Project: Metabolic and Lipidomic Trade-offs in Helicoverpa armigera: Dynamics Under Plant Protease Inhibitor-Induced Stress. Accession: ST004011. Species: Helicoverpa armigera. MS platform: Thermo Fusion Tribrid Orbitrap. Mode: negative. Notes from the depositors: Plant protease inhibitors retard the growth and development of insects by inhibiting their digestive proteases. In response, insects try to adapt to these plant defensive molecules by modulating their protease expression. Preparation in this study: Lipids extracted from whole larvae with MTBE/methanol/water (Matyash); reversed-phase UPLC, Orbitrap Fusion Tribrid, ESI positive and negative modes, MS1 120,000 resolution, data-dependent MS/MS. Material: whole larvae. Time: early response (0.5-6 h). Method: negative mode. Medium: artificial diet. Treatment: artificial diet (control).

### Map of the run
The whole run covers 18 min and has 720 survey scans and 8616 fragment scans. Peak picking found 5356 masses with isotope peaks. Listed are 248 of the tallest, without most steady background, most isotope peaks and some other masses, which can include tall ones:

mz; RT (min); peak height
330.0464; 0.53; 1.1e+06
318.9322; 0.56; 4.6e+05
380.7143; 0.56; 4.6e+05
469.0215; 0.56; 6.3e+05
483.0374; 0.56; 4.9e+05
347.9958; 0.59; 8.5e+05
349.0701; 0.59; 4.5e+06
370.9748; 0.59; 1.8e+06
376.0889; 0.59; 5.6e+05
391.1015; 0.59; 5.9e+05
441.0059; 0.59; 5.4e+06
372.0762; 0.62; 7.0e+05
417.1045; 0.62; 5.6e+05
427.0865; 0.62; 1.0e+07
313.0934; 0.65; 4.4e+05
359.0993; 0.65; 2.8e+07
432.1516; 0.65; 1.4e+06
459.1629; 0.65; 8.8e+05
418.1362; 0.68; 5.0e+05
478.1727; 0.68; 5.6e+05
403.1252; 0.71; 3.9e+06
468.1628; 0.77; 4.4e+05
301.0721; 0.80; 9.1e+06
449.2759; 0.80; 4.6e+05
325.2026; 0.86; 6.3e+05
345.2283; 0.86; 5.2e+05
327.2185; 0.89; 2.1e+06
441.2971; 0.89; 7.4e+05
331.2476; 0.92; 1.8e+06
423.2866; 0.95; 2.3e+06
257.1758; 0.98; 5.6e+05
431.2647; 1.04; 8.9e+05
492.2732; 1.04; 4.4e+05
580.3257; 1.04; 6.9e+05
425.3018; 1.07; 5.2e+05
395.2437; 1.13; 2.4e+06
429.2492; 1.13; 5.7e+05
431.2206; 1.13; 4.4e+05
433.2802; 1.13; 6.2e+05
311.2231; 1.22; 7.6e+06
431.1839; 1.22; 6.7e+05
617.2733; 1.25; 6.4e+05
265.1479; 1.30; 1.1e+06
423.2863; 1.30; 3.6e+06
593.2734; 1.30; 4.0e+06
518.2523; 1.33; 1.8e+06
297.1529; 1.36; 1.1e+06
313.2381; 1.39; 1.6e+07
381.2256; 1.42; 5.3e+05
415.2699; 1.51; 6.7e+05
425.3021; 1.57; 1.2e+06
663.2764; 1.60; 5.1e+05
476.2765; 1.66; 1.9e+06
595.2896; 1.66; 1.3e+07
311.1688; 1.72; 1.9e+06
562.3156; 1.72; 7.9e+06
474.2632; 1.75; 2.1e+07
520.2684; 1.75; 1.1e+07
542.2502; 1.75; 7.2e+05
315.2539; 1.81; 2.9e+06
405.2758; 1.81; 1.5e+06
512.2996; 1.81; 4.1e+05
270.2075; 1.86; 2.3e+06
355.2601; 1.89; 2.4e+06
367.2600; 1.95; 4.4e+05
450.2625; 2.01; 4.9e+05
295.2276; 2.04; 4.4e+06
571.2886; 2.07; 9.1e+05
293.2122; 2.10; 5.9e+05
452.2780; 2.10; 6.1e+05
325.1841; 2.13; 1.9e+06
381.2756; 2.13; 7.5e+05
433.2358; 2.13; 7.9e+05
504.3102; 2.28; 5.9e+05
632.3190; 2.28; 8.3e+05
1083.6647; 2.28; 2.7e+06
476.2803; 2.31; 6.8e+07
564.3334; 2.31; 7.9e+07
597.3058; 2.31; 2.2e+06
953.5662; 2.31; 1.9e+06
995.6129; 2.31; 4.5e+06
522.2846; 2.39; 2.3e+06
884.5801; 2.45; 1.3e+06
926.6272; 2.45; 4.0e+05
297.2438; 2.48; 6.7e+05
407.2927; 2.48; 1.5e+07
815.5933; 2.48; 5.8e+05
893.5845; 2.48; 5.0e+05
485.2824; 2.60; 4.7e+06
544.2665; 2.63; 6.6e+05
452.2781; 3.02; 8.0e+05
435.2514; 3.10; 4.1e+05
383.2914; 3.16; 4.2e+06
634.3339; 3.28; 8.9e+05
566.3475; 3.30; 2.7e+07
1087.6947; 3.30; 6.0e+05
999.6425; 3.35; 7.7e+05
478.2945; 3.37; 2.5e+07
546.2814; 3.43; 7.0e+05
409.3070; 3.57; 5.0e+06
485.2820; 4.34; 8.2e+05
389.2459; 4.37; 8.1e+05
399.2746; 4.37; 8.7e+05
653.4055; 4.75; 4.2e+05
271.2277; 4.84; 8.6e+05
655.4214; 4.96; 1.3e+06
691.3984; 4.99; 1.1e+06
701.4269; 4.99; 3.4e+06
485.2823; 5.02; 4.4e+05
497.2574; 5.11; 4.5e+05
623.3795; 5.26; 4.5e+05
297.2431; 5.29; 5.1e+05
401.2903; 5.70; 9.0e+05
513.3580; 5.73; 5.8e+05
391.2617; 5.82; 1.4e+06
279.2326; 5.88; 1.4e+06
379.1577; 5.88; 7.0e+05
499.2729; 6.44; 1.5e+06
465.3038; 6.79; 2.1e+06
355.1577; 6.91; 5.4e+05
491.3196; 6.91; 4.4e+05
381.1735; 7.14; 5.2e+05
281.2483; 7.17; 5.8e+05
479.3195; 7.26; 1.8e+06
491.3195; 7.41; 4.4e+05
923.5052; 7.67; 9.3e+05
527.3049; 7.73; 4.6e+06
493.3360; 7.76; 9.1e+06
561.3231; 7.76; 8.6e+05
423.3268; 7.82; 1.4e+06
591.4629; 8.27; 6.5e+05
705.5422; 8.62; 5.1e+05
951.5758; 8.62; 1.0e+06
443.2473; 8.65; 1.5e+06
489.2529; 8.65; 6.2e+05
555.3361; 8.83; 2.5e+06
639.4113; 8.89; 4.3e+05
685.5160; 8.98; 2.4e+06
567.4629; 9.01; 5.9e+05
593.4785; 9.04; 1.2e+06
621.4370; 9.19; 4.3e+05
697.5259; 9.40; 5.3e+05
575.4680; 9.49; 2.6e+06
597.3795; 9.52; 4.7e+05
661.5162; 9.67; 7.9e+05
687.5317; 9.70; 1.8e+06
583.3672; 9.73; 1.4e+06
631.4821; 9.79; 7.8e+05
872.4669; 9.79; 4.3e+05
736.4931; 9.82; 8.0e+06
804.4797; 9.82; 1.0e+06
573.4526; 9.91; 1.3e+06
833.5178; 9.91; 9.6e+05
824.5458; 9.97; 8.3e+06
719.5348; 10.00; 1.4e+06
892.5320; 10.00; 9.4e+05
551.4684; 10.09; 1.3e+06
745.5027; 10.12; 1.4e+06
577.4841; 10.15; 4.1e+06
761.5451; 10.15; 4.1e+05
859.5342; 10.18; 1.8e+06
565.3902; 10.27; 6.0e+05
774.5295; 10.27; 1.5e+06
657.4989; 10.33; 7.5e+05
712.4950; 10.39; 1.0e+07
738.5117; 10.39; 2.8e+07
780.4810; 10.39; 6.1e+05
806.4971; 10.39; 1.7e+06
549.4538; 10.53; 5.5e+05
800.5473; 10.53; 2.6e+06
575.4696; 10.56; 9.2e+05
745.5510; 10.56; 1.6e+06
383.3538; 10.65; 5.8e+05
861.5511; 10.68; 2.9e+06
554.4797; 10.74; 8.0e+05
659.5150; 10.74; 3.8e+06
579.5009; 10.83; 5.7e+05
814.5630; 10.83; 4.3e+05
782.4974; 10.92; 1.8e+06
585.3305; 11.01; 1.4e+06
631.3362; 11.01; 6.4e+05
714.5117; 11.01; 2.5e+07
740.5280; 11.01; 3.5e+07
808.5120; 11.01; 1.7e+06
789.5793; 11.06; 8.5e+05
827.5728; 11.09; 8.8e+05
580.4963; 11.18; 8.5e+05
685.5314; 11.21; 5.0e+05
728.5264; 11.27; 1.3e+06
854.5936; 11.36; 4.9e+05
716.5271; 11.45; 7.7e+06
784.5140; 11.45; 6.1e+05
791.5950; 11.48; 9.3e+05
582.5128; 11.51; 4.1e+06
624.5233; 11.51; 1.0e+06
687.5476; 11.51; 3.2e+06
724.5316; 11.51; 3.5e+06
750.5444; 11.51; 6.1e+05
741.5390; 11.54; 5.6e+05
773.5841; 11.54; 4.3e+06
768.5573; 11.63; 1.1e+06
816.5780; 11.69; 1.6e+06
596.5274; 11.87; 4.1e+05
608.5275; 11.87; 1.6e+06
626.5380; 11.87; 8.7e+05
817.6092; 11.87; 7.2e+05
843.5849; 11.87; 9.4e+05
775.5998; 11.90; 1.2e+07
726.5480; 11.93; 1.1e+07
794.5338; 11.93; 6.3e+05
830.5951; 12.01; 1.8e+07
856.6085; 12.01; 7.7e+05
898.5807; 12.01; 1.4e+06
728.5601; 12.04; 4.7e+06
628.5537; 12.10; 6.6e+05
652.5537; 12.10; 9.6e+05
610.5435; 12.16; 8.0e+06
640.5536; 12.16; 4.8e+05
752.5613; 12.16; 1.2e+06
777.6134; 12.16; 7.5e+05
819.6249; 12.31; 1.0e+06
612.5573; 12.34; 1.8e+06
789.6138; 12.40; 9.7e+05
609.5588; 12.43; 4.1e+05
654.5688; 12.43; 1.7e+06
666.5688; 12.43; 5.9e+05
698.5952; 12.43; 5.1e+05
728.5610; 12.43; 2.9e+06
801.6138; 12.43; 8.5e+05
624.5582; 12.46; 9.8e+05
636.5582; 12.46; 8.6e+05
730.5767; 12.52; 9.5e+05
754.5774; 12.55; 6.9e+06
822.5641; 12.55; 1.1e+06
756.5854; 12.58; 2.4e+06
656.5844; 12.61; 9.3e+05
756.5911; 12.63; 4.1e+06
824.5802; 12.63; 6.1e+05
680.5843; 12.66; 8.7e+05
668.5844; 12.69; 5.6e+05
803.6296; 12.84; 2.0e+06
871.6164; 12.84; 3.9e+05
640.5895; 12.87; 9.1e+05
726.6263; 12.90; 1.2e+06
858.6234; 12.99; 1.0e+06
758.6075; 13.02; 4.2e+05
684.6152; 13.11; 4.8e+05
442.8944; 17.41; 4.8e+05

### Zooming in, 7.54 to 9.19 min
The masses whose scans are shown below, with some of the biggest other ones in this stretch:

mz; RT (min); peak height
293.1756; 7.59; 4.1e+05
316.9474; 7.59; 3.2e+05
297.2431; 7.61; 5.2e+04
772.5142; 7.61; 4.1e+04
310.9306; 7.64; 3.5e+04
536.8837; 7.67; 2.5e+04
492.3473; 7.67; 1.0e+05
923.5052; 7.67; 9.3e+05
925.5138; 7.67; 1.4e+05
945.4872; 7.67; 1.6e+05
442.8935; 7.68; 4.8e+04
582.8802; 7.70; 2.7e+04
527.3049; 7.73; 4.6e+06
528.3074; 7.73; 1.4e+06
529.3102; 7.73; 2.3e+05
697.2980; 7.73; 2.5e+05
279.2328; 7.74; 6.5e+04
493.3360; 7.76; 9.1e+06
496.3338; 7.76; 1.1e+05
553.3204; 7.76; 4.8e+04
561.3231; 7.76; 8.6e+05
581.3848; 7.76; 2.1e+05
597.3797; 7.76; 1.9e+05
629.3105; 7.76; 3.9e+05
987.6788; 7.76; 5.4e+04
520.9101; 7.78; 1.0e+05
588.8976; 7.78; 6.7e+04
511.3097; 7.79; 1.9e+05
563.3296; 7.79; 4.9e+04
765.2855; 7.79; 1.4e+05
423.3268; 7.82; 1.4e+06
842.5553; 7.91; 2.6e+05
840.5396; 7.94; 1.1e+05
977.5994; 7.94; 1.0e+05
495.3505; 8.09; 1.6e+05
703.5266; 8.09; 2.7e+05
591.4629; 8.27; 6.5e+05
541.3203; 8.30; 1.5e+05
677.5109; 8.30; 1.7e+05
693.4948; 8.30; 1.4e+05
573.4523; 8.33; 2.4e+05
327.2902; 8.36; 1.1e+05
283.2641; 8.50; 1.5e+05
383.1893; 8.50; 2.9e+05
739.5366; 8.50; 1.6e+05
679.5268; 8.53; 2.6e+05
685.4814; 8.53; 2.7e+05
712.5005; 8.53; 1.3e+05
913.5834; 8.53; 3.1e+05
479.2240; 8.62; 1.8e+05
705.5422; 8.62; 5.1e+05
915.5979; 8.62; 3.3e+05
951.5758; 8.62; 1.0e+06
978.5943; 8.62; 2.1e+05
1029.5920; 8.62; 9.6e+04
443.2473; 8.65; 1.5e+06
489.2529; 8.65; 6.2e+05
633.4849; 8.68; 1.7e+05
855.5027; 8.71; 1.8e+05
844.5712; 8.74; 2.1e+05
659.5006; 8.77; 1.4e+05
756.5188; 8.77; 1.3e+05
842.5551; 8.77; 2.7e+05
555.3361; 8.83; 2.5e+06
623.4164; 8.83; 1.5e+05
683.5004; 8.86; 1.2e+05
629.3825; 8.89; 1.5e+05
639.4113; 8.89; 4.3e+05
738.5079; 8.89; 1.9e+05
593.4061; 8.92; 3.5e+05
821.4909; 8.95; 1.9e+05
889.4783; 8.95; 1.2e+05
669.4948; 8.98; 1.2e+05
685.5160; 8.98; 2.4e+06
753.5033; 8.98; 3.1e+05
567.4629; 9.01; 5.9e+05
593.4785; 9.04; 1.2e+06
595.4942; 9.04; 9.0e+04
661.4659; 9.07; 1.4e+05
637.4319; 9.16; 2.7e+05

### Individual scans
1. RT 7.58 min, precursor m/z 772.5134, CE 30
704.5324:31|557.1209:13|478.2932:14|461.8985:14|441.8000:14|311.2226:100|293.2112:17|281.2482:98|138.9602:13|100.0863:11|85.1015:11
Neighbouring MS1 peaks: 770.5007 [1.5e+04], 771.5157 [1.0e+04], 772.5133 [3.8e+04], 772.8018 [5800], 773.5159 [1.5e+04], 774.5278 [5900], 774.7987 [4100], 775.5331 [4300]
Tentatively the lipid PE 36:3;O2 (C41H76NO10P, [M-H]-).
Annotated peaks:
85.1015 = C6H13-
281.2482 = C18H33O2-
293.2112 = C18H29O3-
311.2226 = C18H31O4-
478.2932 = C23H45NO7P-

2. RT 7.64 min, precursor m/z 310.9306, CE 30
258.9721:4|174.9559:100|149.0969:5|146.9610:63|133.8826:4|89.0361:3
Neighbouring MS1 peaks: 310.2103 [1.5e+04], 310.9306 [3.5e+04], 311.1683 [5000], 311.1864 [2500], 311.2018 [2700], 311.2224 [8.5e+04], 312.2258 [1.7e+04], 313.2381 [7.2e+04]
Likely inorganic or metal-containing ion. The spectrum may be mixed.

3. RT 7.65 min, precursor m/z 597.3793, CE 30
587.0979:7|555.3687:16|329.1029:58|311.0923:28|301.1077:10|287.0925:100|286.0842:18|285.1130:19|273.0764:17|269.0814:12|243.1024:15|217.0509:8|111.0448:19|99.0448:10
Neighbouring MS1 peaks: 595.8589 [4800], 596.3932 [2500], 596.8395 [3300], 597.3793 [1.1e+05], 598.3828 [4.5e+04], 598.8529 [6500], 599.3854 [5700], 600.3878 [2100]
Tentative composition C36H53O7-.
Annotated peaks:
99.0448 = C5H7O2-
111.0448 = C6H7O2-
217.0509 = C12H9O4-
243.1024 = C15H15O3-
269.0814 = C16H13O4-
273.0764 = C15H13O5-
285.1130 = C17H17O4-
286.0842 = C16H14O5-•
287.0925 = C16H15O5-
301.1077 = C17H17O5-
311.0923 = C18H15O5-
329.1029 = C18H17O6-
555.3687 = C34H51O6- loss of C2H2O

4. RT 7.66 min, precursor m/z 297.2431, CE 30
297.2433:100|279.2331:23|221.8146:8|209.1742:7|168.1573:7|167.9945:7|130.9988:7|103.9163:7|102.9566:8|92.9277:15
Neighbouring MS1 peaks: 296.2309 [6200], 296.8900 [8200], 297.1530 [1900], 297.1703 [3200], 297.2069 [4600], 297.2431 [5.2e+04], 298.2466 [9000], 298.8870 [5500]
Composition C18H33O3-; not identified further.

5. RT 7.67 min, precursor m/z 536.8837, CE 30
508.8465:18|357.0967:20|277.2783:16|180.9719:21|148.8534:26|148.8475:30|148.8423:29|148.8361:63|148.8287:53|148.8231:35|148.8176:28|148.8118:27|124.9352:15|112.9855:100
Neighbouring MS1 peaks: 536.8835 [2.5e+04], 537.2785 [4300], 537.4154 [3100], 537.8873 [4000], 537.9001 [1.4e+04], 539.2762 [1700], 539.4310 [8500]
Likely inorganic or metal-containing ion. This scan alone may not settle the call.

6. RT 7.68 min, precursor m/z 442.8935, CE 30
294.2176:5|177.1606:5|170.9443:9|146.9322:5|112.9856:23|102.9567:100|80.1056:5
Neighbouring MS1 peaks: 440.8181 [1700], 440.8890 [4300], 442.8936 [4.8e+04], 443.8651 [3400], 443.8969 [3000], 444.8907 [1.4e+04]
Likely inorganic or metal-containing ion.

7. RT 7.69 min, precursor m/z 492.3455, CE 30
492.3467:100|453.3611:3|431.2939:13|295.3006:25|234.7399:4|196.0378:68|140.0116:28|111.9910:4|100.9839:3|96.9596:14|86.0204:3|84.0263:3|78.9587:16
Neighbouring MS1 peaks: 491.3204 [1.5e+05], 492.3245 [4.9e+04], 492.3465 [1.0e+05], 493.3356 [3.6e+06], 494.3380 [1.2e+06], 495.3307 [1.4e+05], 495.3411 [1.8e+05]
Composition C25H51NO6P-; not identified further. Likely class: Glycerophospholipids.
Annotated peaks:
78.9587 = O3P-
140.0116 = C2H7NO4P-
196.0378 = C5H11NO5P-
295.3006 = C20H39O- loss of C5H12NO5P
431.2939 = C23H44O5P- loss of C2H7NO
492.3467 = precursor

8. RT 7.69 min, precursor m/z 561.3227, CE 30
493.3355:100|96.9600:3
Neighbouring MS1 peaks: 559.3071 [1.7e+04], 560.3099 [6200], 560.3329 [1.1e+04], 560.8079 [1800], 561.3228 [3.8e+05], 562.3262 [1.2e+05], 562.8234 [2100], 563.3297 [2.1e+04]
Tentatively beta-Sitosteryl sulfate, CCC(CCC(C)C1CCC2C3CC=C4CC(OS(=O)(=O)O)CCC4(C)C3CCC12C)C(C)C or a related isomer (C29H50O4S, [M-H+HCOONa]-). Another ion of the same compound would help confirm this.

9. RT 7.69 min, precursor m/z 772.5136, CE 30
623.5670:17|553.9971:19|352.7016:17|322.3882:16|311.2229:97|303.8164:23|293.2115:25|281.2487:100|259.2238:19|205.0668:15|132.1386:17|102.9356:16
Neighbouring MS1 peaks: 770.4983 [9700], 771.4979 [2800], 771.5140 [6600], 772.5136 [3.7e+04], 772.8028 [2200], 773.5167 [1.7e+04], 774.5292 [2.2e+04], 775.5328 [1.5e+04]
Tentatively the lipid PE 36:3;O2 (C41H76NO10P, [M-H]-).
Annotated peaks:
132.1386 = C7H18NO-
205.0668 = C15H9O-
281.2487 = C18H33O2-
293.2115 = C18H29O3-
311.2229 = C18H31O4-

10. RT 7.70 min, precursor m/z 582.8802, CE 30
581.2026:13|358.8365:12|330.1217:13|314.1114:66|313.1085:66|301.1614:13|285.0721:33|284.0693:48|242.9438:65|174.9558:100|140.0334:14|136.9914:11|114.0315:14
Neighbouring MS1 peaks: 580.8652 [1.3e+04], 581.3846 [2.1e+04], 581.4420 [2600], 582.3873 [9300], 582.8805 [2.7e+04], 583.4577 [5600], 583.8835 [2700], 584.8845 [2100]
Likely inorganic or metal-containing ion. This scan alone may not settle the call.

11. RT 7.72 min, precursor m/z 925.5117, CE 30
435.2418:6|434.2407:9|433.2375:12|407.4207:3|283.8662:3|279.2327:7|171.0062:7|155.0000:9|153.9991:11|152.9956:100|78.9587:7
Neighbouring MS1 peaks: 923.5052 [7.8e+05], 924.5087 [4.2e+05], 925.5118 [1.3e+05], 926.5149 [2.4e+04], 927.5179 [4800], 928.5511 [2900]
[M-H]- of C45H82O15P2: DLCL 36:4, CCCCCC=CC=CCCCCCCCCC(=O)OCC(O)COP(=O)(O)OCC(O)COP(=O)(O)OCC(O)COC(=O)CCCCCCCCC=CC=CCCCCC, or an isomer much like it. Likely class: Glycerophospholipids. What was isolated is the M+2 isotope of that ion.

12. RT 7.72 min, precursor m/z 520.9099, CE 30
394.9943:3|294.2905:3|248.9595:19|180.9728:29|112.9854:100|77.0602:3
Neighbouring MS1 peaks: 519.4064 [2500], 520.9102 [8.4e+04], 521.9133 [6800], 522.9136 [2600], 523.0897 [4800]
Likely inorganic or metal-containing ion.

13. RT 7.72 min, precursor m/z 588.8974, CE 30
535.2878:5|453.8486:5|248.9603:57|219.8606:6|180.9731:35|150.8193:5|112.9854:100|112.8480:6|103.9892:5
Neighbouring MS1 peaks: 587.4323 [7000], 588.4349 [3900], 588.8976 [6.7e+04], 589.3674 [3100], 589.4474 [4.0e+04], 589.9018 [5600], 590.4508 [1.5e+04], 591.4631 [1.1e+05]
Likely inorganic or metal-containing ion.

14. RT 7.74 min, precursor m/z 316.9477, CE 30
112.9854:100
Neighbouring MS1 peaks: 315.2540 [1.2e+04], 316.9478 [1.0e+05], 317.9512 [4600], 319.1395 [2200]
Likely inorganic or metal-containing ion.

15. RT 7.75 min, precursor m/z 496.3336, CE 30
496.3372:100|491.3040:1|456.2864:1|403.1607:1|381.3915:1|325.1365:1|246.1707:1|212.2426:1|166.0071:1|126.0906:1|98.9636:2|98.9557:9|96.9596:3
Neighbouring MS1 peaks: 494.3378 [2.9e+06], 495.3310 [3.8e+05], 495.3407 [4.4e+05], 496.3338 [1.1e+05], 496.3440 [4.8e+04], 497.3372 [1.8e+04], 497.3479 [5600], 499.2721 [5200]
Tentative formulas, best first: C24H52NO5P2- 0.14.

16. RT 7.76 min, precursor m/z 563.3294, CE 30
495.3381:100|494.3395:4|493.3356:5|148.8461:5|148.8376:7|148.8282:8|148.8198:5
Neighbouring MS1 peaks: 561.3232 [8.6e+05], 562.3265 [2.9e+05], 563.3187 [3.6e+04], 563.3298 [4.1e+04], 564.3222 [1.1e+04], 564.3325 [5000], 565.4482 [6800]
Tentative formulas, best first: C37H43N2O3- 0.12.

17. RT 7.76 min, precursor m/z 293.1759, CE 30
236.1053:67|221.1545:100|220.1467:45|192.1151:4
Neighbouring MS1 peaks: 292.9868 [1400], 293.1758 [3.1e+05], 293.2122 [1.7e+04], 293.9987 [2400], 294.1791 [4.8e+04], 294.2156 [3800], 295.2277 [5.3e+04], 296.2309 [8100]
Tentative formulas, best first: C17H25O4- 0.90. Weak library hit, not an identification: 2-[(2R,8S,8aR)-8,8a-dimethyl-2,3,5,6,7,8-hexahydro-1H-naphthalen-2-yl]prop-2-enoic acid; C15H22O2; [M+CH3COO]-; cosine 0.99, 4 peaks.

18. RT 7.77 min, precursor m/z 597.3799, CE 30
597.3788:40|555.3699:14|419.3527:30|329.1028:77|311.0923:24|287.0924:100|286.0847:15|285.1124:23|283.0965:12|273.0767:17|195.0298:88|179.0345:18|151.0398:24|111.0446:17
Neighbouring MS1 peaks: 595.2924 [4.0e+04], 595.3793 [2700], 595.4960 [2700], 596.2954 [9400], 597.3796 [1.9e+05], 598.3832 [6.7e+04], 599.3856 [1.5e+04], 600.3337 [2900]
Tentative composition C36H53O7-.
Annotated peaks:
111.0446 = C6H7O2-
151.0398 = C8H7O3-
179.0345 = C9H7O4-
195.0298 = C9H7O5-
273.0767 = C15H13O5-
283.0965 = C17H15O4-
285.1124 = C17H17O4-
286.0847 = C16H14O5-•
287.0924 = C16H15O5-
311.0923 = C18H15O5-
329.1028 = C18H17O6-
419.3527 = C27H47O3- loss of C9H6O4
555.3699 = C34H51O6- loss of C2H2O
597.3788 = precursor

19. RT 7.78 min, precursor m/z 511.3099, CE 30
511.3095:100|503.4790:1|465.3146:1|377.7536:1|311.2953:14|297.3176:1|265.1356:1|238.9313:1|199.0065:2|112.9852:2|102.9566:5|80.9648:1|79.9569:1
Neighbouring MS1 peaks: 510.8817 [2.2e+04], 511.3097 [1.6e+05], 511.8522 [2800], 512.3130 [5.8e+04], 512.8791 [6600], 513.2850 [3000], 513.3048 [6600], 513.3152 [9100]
Composition C28H47O6S-; not identified further. Likely class: Steroids and steroid derivatives. Another ion of the same compound would help confirm this.
Annotated peaks:
80.9648 = HO3S-
199.0065 = C8H7O4S-
297.3176 = C20H41O-
311.2953 = C20H39O2-
511.3095 = precursor

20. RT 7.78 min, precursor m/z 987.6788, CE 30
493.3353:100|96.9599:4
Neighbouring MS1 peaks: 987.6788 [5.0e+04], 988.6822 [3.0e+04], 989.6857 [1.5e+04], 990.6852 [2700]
Comes out with scan 8, and together they fit one molecule, C29H50O4S, as [M-H+HCOONa]- there and [2M-H]- here. So this ion is probably C58H99O8S2-.
Annotated peaks:
96.9599 = HO4S-
493.3353 = C29H49O4S-

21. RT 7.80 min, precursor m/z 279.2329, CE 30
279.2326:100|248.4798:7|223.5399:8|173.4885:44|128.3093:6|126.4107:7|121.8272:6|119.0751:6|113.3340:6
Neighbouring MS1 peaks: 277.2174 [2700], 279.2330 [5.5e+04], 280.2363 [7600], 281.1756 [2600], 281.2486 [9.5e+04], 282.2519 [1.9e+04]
Composition C18H31O2-; not identified further. This scan alone may not settle the call.

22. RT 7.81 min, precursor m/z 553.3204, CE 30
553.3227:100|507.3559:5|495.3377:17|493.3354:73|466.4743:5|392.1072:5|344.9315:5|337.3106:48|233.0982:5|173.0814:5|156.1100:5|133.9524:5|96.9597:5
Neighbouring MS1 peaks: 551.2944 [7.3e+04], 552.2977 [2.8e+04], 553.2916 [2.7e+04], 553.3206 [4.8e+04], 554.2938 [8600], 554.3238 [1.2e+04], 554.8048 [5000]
Tentative formulas, best first: C30H49O7S- 0.19.

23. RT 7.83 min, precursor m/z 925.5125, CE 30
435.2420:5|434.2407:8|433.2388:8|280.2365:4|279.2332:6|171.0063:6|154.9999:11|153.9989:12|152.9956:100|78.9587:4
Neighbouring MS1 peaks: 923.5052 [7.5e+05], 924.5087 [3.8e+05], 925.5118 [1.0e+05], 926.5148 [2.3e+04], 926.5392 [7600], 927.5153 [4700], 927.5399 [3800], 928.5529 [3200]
[M-H]- of C45H82O15P2: DLCL 36:4, CCCCCC=CC=CCCCCCCCCC(=O)OCC(O)COP(=O)(O)OCC(O)COP(=O)(O)OCC(O)COC(=O)CCCCCCCCC=CC=CCCCCC, or an isomer much like it. Likely class: Glycerophospholipids. What was isolated is the M+2 isotope of that ion.

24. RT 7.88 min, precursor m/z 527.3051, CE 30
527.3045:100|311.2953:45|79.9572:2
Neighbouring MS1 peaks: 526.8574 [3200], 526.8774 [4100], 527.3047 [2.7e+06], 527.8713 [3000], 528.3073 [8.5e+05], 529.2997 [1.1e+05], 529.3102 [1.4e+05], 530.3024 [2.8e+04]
Ion C28H47O7S-, likely [M-H]- of C28H48O7S; structure open.
Annotated peaks:
311.2953 = C20H39O2-
527.3045 = precursor

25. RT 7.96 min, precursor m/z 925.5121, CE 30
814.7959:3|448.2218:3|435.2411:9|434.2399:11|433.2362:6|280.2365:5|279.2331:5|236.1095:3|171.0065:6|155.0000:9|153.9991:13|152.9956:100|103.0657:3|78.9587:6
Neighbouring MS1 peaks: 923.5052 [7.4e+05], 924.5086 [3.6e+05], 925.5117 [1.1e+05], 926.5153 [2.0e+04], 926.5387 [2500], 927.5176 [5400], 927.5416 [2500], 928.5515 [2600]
[M-H]- of C45H82O15P2: DLCL 36:4, CCCCCC=CC=CCCCCCCCCC(=O)OCC(O)COP(=O)(O)OCC(O)COP(=O)(O)OCC(O)COC(=O)CCCCCCCCC=CC=CCCCCC, or an isomer much like it. Likely class: Glycerophospholipids. What was isolated is the M+2 isotope of that ion.

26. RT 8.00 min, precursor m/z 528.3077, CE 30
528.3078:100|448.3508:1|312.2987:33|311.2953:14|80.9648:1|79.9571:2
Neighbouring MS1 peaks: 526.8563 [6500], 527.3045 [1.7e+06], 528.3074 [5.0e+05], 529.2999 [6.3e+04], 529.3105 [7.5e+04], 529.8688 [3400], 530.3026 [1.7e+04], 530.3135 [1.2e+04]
Tentative composition C28H47O7S-. What was isolated is the M+1 isotope of that ion.

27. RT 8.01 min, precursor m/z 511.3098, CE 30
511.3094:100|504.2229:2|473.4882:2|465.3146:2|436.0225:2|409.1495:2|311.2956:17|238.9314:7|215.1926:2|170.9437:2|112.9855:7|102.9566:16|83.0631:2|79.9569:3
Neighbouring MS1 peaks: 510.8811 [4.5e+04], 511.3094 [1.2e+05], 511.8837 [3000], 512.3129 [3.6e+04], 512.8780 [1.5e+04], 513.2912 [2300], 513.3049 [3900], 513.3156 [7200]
Composition C28H47O6S-; not identified further. Another ion of the same compound would help confirm this.

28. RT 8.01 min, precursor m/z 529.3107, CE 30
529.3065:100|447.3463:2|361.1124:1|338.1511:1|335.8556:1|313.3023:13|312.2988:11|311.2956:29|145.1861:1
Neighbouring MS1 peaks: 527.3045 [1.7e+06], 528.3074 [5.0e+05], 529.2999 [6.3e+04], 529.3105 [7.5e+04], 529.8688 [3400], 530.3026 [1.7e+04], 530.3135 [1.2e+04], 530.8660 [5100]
Tentative composition C28H47O7S-. What was isolated is the M+2 isotope of that ion.

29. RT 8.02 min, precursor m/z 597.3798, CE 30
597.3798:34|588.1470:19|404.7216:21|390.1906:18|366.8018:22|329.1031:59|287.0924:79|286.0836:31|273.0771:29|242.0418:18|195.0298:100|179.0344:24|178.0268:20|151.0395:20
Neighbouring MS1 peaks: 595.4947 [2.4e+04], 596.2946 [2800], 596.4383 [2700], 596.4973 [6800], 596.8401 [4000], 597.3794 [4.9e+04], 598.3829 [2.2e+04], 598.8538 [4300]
Tentative composition C36H53O7-. This scan alone may not settle the call.
Annotated peaks:
151.0395 = C8H7O3-
178.0268 = C9H6O4-•
179.0344 = C9H7O4-
195.0298 = C9H7O5-
242.0418 = C10H10O7-•
273.0771 = C15H13O5-
286.0836 = C16H14O5-•
287.0924 = C16H15O5-
329.1031 = C18H17O6-
597.3798 = precursor

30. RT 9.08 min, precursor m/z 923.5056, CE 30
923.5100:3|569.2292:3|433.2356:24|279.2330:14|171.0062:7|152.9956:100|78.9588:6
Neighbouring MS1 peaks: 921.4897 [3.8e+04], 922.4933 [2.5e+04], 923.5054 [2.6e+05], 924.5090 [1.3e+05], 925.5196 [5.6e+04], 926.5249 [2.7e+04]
C45H82O15P2, [M-H]-: *OCC(O)COP(=O)(O)OCC(O)COP(=O)(O)OCC(O)CO* with * = 2 chains, 36:4 in total or an isomer (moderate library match). Sum composition; the individual chains are not resolved.
Annotated peaks:
78.9588 = O3P-
152.9956 = C3H6O5P-
171.0062 = C3H8O6P-
279.2330 = C18H31O2-
923.5100 = precursor

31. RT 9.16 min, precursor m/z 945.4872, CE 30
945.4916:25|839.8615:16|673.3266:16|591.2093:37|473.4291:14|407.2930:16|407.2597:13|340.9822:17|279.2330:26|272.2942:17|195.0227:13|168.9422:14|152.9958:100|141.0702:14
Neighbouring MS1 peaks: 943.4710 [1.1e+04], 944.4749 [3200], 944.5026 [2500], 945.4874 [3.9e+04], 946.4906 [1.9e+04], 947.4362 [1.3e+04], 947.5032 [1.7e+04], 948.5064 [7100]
Appears at about the same time as scan 30, and the two masses fit one molecule, C45H82O15P2, as [M-H]- there and [M+Na-2H]- here. [M+Na-2H]- of C45H82O15P2: DLCL 36:4, CCCCCC=CC=CCCCCCCCCC(=O)OCC(O)COP(=O)(O)OCC(O)COP(=O)(O)OCC(O)COC(=O)CCCCCCCCC=CC=CCCCCC, or an isomer much like it. Likely class: Glycerophospholipids. Another ion of the same compound would help confirm this.
Annotated peaks:
141.0702 = C11H9-
279.2330 = C18H31O2-
945.4916 = precursor

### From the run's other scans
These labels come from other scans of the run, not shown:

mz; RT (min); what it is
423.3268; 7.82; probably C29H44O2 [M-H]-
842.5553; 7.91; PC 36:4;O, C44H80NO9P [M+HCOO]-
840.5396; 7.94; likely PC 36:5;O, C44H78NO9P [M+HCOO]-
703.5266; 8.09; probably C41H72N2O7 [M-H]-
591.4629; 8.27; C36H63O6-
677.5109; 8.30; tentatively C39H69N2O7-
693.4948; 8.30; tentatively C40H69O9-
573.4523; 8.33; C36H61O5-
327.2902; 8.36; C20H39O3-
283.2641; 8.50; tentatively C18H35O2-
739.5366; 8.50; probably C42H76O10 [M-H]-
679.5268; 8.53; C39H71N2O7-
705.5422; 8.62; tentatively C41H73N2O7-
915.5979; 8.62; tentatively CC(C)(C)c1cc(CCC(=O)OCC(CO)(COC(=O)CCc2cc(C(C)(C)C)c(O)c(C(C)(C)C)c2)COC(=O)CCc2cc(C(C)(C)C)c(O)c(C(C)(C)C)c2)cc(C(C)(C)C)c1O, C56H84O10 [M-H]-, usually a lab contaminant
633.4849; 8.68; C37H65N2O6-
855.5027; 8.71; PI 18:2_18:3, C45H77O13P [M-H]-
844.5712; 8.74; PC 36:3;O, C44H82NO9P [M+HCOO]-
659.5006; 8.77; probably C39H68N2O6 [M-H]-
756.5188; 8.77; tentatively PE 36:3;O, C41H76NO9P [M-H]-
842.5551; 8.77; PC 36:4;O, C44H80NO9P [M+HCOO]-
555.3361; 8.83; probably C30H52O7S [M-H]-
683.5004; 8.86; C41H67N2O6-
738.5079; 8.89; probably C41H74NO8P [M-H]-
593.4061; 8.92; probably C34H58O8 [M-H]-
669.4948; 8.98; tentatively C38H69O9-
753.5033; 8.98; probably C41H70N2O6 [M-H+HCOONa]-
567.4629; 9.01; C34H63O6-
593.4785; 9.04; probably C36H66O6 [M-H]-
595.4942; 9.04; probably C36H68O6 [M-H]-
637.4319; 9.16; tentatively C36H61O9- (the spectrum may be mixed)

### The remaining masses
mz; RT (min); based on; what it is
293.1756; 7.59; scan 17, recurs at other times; unknown (perhaps background, or a peak's tail)
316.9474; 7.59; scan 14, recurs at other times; probably an inorganic or metal-containing ion (perhaps background, or a peak's tail)
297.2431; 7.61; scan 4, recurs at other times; probably C18H33O3- (perhaps background, or a peak's tail)
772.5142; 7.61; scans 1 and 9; tentatively PE 36:3;O2, C41H76NO10P [M-H]-
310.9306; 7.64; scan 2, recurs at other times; probably an inorganic or metal-containing ion (perhaps background, or a peak's tail)
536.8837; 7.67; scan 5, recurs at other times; probably an inorganic or metal-containing ion (perhaps background, or a peak's tail)
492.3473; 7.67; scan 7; C25H51NO6P-
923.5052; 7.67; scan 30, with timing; probably [M-H]- of the molecule that gives 945.4872 (likely DLCL 36:4 or an isomer)
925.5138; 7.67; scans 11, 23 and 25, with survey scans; probably an isotope peak of 923.5052
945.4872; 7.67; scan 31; likely DLCL 36:4 or an isomer, C45H82O15P2 [M+Na-2H]-
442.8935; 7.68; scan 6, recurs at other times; probably an inorganic or metal-containing ion (perhaps background, or a peak's tail)
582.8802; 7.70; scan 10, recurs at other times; probably an inorganic or metal-containing ion (perhaps background, or a peak's tail)
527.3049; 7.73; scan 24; probably C28H48O7S [M-H]-
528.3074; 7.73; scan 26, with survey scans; probably an isotope peak of 527.3049
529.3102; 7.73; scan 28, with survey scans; probably an isotope peak of 527.3049
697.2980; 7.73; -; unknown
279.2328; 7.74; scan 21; probably C18H31O2-
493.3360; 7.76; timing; probably [M-H]- of the molecule that gives 561.3231 (tentatively beta-Sitosteryl sulfate or an isomer)
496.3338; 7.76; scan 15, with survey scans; probably an isotope peak of 493.3360
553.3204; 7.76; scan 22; unknown
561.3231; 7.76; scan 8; tentatively beta-Sitosteryl sulfate or an isomer, C29H50O4S [M-H+HCOONa]-
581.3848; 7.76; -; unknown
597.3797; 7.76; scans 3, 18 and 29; tentatively C36H53O7-
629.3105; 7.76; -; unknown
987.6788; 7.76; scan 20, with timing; probably [2M-H]- of the molecule that gives 561.3231 (tentatively beta-Sitosteryl sulfate or an isomer)
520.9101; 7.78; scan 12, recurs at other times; probably an inorganic or metal-containing ion (perhaps background, or a peak's tail)
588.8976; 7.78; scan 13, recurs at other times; probably an inorganic or metal-containing ion (perhaps background, or a peak's tail)
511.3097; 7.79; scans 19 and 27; probably C28H47O6S-
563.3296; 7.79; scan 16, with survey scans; probably an isotope peak of 561.3231
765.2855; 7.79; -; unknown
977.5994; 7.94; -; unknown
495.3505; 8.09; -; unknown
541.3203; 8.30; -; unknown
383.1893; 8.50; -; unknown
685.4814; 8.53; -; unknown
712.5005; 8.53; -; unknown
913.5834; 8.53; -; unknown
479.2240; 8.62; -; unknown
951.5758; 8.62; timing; probably [M+Cl]- of the molecule that gives 915.5979 (C56H84O10), usually a lab contaminant
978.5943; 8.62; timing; probably [M+NO3]- of the molecule that gives 915.5979 (C56H84O10), usually a lab contaminant
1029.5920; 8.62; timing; probably [M+CF3COO]- of the molecule that gives 915.5979 (C56H84O10), usually a lab contaminant
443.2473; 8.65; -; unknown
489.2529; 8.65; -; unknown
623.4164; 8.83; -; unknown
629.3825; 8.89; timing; probably [M+Cl]- of the molecule that gives 593.4061 (C34H58O8)
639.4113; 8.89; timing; probably [M+HCOO]- of the molecule that gives 593.4061 (C34H58O8)
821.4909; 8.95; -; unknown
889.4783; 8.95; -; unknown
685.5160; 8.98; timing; probably [M-H]- of the molecule that gives 753.5033 (C41H70N2O6)
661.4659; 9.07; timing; probably [M-H+HCOONa]- of the molecule that gives 593.4785 (C36H66O6)

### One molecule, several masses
- At 7.67 min, 2 masses probably come from one molecule, likely DLCL 36:4 or an isomer (C45H82O15P2): 945.4872 [M+Na-2H]- and 923.5052 [M-H]-.
- At 7.76 min, 3 masses probably come from one molecule, tentatively beta-Sitosteryl sulfate or an isomer (C29H50O4S): 561.3231 [M-H+HCOONa]-, 493.3360 [M-H]- and 987.6788 [2M-H]-.
- At 8.62 min, 4 masses probably come from one molecule, tentatively CC(C)(C)c1cc(CCC(=O)OCC(CO)(COC(=O)CCc2cc(C(C)(C)C)c(O)c(C(C)(C)C)c2)COC(=O)CCc2cc(C(C)(C)C)c(O)c(C(C)(C)C)c2)cc(C(C)(C)C)c1O (C56H84O10), usually a lab contaminant: 915.5979 [M-H]-, 951.5758 [M+Cl]-, 978.5943 [M+NO3]- and 1029.5920 [M+CF3COO]-.
- At 8.92 min, 3 masses probably come from one molecule, C34H58O8: 593.4061 [M-H]-, 639.4113 [M+HCOO]- and 629.3825 [M+Cl]-.
- At 8.98 min, 2 masses probably come from one molecule, C41H70N2O6: 753.5033 [M-H+HCOONa]- and 685.5160 [M-H]-.
- At 9.04 min, 2 masses probably come from one molecule, C36H66O6: 593.4785 [M-H]- and 661.4659 [M-H+HCOONa]-.